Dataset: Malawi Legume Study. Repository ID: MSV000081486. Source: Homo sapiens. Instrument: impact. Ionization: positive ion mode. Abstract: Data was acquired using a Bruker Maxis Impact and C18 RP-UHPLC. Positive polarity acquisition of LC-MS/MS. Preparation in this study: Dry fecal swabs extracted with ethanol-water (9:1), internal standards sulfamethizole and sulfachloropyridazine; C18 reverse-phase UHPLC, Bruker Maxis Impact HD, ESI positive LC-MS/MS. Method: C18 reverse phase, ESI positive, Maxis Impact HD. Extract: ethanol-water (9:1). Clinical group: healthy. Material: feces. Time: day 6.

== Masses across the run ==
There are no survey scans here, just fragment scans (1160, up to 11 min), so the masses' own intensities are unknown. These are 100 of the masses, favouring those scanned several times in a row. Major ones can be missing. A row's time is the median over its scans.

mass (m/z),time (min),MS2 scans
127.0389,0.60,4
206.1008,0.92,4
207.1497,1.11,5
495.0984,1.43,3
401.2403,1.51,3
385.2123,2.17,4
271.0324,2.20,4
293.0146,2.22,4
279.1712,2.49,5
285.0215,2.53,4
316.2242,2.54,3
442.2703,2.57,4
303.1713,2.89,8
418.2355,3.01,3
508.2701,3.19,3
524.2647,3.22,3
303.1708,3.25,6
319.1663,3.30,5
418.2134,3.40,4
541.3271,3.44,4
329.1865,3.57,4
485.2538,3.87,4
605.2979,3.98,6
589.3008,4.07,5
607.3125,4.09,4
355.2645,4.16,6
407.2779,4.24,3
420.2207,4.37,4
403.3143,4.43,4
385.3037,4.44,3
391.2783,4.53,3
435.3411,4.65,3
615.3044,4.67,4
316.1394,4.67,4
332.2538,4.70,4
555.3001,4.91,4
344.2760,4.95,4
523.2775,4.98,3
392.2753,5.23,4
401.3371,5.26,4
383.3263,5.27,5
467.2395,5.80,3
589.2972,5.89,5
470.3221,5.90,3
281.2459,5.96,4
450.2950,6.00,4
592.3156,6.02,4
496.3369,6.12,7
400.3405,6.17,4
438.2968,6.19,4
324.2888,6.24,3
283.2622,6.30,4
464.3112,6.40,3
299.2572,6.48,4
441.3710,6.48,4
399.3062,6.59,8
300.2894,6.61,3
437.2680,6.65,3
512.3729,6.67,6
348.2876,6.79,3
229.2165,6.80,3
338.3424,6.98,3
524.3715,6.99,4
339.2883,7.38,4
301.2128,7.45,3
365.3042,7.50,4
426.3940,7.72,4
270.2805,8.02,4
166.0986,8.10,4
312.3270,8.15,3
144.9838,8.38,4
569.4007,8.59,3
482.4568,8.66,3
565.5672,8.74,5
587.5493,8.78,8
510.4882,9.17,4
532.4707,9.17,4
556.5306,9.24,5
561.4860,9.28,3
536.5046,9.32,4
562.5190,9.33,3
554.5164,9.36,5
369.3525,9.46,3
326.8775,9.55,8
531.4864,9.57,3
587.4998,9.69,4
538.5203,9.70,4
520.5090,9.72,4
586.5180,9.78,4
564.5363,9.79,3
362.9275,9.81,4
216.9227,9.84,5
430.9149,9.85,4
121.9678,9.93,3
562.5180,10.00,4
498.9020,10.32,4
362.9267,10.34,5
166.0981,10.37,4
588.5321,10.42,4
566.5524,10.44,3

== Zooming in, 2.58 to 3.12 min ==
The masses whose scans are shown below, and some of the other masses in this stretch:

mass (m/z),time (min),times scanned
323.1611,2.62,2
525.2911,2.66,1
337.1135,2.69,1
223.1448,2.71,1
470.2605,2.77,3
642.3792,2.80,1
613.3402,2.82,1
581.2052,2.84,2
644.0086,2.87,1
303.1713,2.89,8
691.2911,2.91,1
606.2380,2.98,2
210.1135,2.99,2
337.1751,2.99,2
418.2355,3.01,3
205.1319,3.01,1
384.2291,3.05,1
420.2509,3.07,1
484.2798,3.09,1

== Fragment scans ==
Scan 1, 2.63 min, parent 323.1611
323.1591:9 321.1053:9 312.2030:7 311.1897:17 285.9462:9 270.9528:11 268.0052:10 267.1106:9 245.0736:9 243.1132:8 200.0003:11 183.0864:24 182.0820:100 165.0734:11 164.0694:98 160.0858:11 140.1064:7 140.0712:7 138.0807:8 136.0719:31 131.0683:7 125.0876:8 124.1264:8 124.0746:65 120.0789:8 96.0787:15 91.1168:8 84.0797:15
Ion formula probably C16H23N2O5+. Estimated probability 0.51.
Peaks:
84.0797 C5H10N+
124.0746 C7H10NO+ (C9H13NO4 lost)
140.0712 C7H10NO2+ (C9H13NO3 lost)
140.1064 C8H14NO+ (C8H9NO4 lost)
164.0694 C9H10NO2+ (C7H13NO3 lost)
182.0820 C9H12NO3+ (C7H11NO2 lost)
243.1132 C14H15N2O2+
323.1591 precursor

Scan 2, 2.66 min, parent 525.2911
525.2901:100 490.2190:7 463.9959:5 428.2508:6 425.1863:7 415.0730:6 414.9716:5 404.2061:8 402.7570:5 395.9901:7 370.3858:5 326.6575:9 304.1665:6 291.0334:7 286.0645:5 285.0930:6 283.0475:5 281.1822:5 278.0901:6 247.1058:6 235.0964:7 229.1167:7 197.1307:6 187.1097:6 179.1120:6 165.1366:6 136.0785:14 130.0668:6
Ion formula probably C22H46NaO12+. Another ion of the same compound would help confirm this.

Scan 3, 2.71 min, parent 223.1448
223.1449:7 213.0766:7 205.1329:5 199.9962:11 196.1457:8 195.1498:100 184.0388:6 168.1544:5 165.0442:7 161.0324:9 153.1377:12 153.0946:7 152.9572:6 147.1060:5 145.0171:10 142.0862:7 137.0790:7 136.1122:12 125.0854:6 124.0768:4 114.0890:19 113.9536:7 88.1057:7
Ion formula probably C12H19N2O2+. Estimated probability 0.74.
Peaks:
124.0768 C7H10NO+ (C5H9NO lost)
136.1122 C9H14N+ (C3H5NO2 lost)
142.0862 C7H12NO2+ (C5H7N lost)
153.1377 C9H17N2+ (C3H2O2 lost)
195.1498 C11H19N2O+ (CO lost)
205.1329 C12H17N2O+ (H2O lost)
223.1449 precursor

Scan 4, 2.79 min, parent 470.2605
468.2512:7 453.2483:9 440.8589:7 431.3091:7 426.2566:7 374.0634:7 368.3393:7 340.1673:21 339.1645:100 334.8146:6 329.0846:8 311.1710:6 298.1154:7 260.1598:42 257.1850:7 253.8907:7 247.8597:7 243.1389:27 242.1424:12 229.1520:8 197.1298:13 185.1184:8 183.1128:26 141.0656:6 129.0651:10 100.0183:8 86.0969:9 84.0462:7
Ion formula probably C21H36N5O7+. This scan alone may not settle the call. Estimated probability 0.73.
Peaks:
86.0969 C5H12N+
129.0651 C5H9N2O2+
141.0656 C6H9N2O2+
183.1128 C9H15N2O2+
197.1298 C10H17N2O2+
243.1389 C16H19O2+
257.1850 C13H25N2O3+
260.1598 C11H22N3O4+
298.1154 C11H16N5O5+ (C10H20O2 lost)
311.1710 C14H23N4O4+ (C7H13NO3 lost)
339.1645 C15H23N4O5+ (C6H13NO2 lost)

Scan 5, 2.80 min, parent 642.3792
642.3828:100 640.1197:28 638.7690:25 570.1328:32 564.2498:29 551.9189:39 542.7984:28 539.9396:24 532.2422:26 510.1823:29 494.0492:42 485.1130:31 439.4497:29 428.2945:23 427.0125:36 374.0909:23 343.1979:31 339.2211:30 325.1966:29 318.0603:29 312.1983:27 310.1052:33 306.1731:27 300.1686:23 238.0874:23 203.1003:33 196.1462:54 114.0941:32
Ion formula probably C29H52N7O9+. This scan alone may not settle the call.

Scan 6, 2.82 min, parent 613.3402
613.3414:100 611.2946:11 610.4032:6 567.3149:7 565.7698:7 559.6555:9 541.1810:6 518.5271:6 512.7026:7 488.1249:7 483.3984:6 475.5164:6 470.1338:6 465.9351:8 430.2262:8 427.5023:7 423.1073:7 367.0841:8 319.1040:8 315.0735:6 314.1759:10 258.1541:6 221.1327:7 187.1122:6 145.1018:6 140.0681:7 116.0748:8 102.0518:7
Ion formula probably C26H54NaO14+. Another ion of the same compound would help confirm this.

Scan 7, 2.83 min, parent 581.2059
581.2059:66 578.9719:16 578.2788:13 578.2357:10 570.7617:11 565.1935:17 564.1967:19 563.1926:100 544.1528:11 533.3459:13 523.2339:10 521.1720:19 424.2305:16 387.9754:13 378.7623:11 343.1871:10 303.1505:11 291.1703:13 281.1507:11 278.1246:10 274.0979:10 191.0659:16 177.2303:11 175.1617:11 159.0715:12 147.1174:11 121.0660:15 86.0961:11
Precursor loses H2O to 563.1926. Small ions: 147.1174 C11H15+, 121.0660 C8H9O+, 86.0961 C5H12N+. No confident formula. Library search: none.

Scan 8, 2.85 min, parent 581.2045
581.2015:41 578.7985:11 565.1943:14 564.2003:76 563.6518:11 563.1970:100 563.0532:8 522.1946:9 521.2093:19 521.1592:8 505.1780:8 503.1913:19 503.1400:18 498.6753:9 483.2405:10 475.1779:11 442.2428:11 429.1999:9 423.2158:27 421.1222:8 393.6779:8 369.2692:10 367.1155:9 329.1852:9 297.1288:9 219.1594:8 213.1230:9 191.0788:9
Precursor loses H2O to 563.1970. No confident formula. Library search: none.

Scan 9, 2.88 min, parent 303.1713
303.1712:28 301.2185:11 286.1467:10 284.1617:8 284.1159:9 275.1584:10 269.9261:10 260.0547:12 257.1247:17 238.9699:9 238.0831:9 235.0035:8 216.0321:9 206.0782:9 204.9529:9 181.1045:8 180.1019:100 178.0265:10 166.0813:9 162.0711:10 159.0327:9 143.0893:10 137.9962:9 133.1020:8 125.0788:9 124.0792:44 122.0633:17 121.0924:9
Ion formula probably C17H23N2O3+.

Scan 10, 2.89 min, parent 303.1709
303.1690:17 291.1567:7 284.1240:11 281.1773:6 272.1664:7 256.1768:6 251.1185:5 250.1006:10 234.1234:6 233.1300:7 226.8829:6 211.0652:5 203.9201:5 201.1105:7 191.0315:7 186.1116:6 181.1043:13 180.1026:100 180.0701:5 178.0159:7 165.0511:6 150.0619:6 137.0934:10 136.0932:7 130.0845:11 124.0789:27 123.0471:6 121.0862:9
Likely formula C17H22N2O3 ([M+H]+, ion C17H23N2O3+). Estimated probability 0.78.
Peaks:
121.0862 C5H13O3+ (C12H10N2 lost)
137.0934 C4H13N2O3+ (C13H10 lost)
180.1026 C10H14NO2+ (C7H9NO lost)
186.1116 C9H16NO3+ (C8H7N lost)
233.1300 C13H17N2O2+ (C4H6O lost)
251.1185 C16H15N2O+
303.1690 precursor

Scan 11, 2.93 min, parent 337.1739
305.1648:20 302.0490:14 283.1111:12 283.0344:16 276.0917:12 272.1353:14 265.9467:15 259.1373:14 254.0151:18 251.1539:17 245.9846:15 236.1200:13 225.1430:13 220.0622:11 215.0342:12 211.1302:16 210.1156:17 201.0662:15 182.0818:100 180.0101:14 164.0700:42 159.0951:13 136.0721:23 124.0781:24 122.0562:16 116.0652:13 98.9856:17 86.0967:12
Ion formula probably C17H25N2O5+. This scan alone may not settle the call.

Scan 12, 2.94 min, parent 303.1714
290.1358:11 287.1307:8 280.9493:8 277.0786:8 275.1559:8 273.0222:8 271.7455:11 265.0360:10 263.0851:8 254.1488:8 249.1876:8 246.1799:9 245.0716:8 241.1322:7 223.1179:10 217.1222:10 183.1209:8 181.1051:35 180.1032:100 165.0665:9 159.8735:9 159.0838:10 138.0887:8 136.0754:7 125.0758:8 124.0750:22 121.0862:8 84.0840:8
Ion formula probably C17H23N2O3+. Estimated probability 0.57.
Peaks:
121.0862 C5H13O3+ (C12H10N2 lost)
124.0750 C7H10NO+ (C10H13NO2 lost)
136.0754 C8H10NO+ (C9H13NO2 lost)
165.0665 C8H9N2O2+ (C9H14O lost)
180.1032 C10H14NO2+ (C7H9NO lost)
217.1222 C14H17O2+ (C3H6N2O lost)
241.1322 C15H17N2O+ (C2H6O2 lost)

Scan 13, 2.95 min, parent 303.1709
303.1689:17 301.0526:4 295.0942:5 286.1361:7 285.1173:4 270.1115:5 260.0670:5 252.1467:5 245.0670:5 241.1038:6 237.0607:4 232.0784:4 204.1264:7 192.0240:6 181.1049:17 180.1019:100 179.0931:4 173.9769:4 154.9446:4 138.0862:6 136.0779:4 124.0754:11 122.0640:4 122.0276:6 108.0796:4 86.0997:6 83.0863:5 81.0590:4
Likely formula C17H22N2O3 ([M+H]+, ion C17H23N2O3+). Estimated probability 0.80.
Peaks:
83.0863 C6H11+
108.0796 C7H10N+ (C10H13NO3 lost)
124.0754 C7H10NO+ (C10H13NO2 lost)
180.1019 C10H14NO2+ (C7H9NO lost)
303.1689 precursor

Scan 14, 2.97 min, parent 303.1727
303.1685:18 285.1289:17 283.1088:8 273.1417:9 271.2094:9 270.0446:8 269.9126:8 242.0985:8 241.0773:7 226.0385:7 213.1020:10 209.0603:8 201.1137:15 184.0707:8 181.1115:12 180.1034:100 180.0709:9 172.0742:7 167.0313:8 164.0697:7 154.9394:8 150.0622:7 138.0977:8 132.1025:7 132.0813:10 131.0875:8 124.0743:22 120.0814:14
Likely formula C17H22N2O3 ([M+H]+, ion C17H23N2O3+). This scan alone may not settle the call. Estimated probability 0.75.
Peaks:
120.0814 C8H10N+ (C9H13NO3 lost)
132.0813 C9H10N+ (C8H13NO3 lost)
132.1025 C6H14NO2+ (C11H9NO lost)
164.0697 C9H10NO2+ (C8H13NO lost)
180.1034 C10H14NO2+ (C7H9NO lost)
213.1020 C13H13N2O+ (C4H10O2 lost)
303.1685 precursor

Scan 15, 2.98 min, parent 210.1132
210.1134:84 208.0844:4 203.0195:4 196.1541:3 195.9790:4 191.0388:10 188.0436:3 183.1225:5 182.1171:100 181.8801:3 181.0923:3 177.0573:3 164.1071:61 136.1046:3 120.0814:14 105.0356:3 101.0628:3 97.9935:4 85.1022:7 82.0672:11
The ion is C11H16NO3+. This scan alone may not settle the call. Estimated probability 0.96.
Peaks:
85.1022 C6H13+ (C5H3NO3 lost)
120.0814 C8H10N+ (C3H6O3 lost)
164.1071 C10H14NO+ (CH2O2 lost)
182.1171 C10H16NO2+ (CO lost)
210.1134 precursor

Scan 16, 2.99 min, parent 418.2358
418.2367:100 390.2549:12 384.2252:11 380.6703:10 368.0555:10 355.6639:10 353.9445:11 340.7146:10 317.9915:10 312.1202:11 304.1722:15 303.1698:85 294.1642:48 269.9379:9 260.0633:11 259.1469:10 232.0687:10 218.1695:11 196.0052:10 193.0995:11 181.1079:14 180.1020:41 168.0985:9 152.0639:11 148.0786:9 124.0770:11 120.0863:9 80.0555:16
Ion formula probably C23H28N7O+. This scan alone may not settle the call. Some main peaks are unassigned, so the spectrum may be mixed.

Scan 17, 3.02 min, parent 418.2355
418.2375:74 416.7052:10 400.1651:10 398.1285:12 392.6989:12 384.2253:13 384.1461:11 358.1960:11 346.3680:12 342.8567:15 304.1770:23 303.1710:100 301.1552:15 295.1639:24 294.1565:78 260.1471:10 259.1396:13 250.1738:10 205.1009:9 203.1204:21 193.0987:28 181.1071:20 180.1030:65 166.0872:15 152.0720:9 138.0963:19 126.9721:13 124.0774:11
Ion formula probably C23H28N7O+. This scan alone may not settle the call.

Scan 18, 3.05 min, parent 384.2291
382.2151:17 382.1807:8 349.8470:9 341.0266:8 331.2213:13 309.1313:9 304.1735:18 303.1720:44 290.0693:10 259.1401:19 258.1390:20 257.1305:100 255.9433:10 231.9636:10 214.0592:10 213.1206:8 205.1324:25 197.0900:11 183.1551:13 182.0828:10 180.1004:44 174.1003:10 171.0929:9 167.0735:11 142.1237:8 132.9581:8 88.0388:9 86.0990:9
Small ions: 142.1237 C8H16NO+, 88.0388 C3H6NO2+. No confident formula. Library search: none.

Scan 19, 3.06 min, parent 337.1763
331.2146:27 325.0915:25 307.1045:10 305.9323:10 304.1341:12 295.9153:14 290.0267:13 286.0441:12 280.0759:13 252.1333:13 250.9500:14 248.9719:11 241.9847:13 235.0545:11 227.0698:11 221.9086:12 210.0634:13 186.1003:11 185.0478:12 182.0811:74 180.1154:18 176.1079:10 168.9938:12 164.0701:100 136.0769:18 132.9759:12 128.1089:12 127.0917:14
Likely formula C17H24N2O5 ([M+H]+, ion C17H25N2O5+). This scan alone may not settle the call. Estimated probability 0.70.
Peaks:
136.0769 C8H10NO+
164.0701 C9H10NO2+ (C8H15NO3 lost)
176.1079 C11H14NO+ (C6H11NO4 lost)
182.0811 C9H12NO3+ (C8H13NO2 lost)
227.0698 C14H11O3+

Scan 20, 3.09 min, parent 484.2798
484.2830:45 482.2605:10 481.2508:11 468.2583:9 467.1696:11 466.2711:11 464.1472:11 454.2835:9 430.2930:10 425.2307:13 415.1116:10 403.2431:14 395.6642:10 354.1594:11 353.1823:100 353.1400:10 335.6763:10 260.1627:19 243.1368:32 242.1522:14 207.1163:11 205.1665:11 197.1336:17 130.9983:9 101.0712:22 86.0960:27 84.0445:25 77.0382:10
Ion formula probably C27H38N3O5+. This scan alone may not settle the call. Estimated probability 0.72.
Peaks:
77.0382 C6H5+
84.0445 C4H6NO+
86.0960 C5H12N+
101.0712 C4H9N2O+
130.9983 C4H3O5+
197.1336 C15H17+
207.1163 C16H15+
353.1400 C21H21O5+ (C6H17N3 lost)
425.2307 C26H33O5+ (CH5N3 lost)
466.2711 C27H36N3O4+ (H2O lost)
484.2830 precursor
Ranked candidates for C27H37N3O5 [M+H]+:
CC(=O)NCCCCN(CCCNC(=O)CCc1ccc(O)cc1)C(=O)CCc1ccc(O)cc1 (0.30)
not listed (0.70)

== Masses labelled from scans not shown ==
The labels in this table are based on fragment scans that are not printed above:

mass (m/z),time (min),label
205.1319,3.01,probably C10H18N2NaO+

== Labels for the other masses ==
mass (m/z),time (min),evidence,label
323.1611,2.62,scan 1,tentatively C16H23N2O5+
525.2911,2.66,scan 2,tentatively C22H46NaO12+
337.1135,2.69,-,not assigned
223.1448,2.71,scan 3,tentatively C12H19N2O2+
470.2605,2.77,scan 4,tentatively C21H36N5O7+
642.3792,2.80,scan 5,tentatively C29H52N7O9+
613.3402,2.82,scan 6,tentatively C26H54NaO14+
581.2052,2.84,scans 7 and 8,not assigned
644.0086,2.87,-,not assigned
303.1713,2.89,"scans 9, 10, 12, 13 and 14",probably C17H22N2O3 [M+H]+
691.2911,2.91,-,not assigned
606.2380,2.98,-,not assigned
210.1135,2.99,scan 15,probably C11H16NO3+
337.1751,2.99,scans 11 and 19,probably C17H24N2O5 [M+H]+
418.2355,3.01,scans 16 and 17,tentatively C23H28N7O+ (the spectrum may be mixed)
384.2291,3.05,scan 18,not assigned
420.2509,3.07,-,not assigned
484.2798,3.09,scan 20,tentatively C27H38N3O5+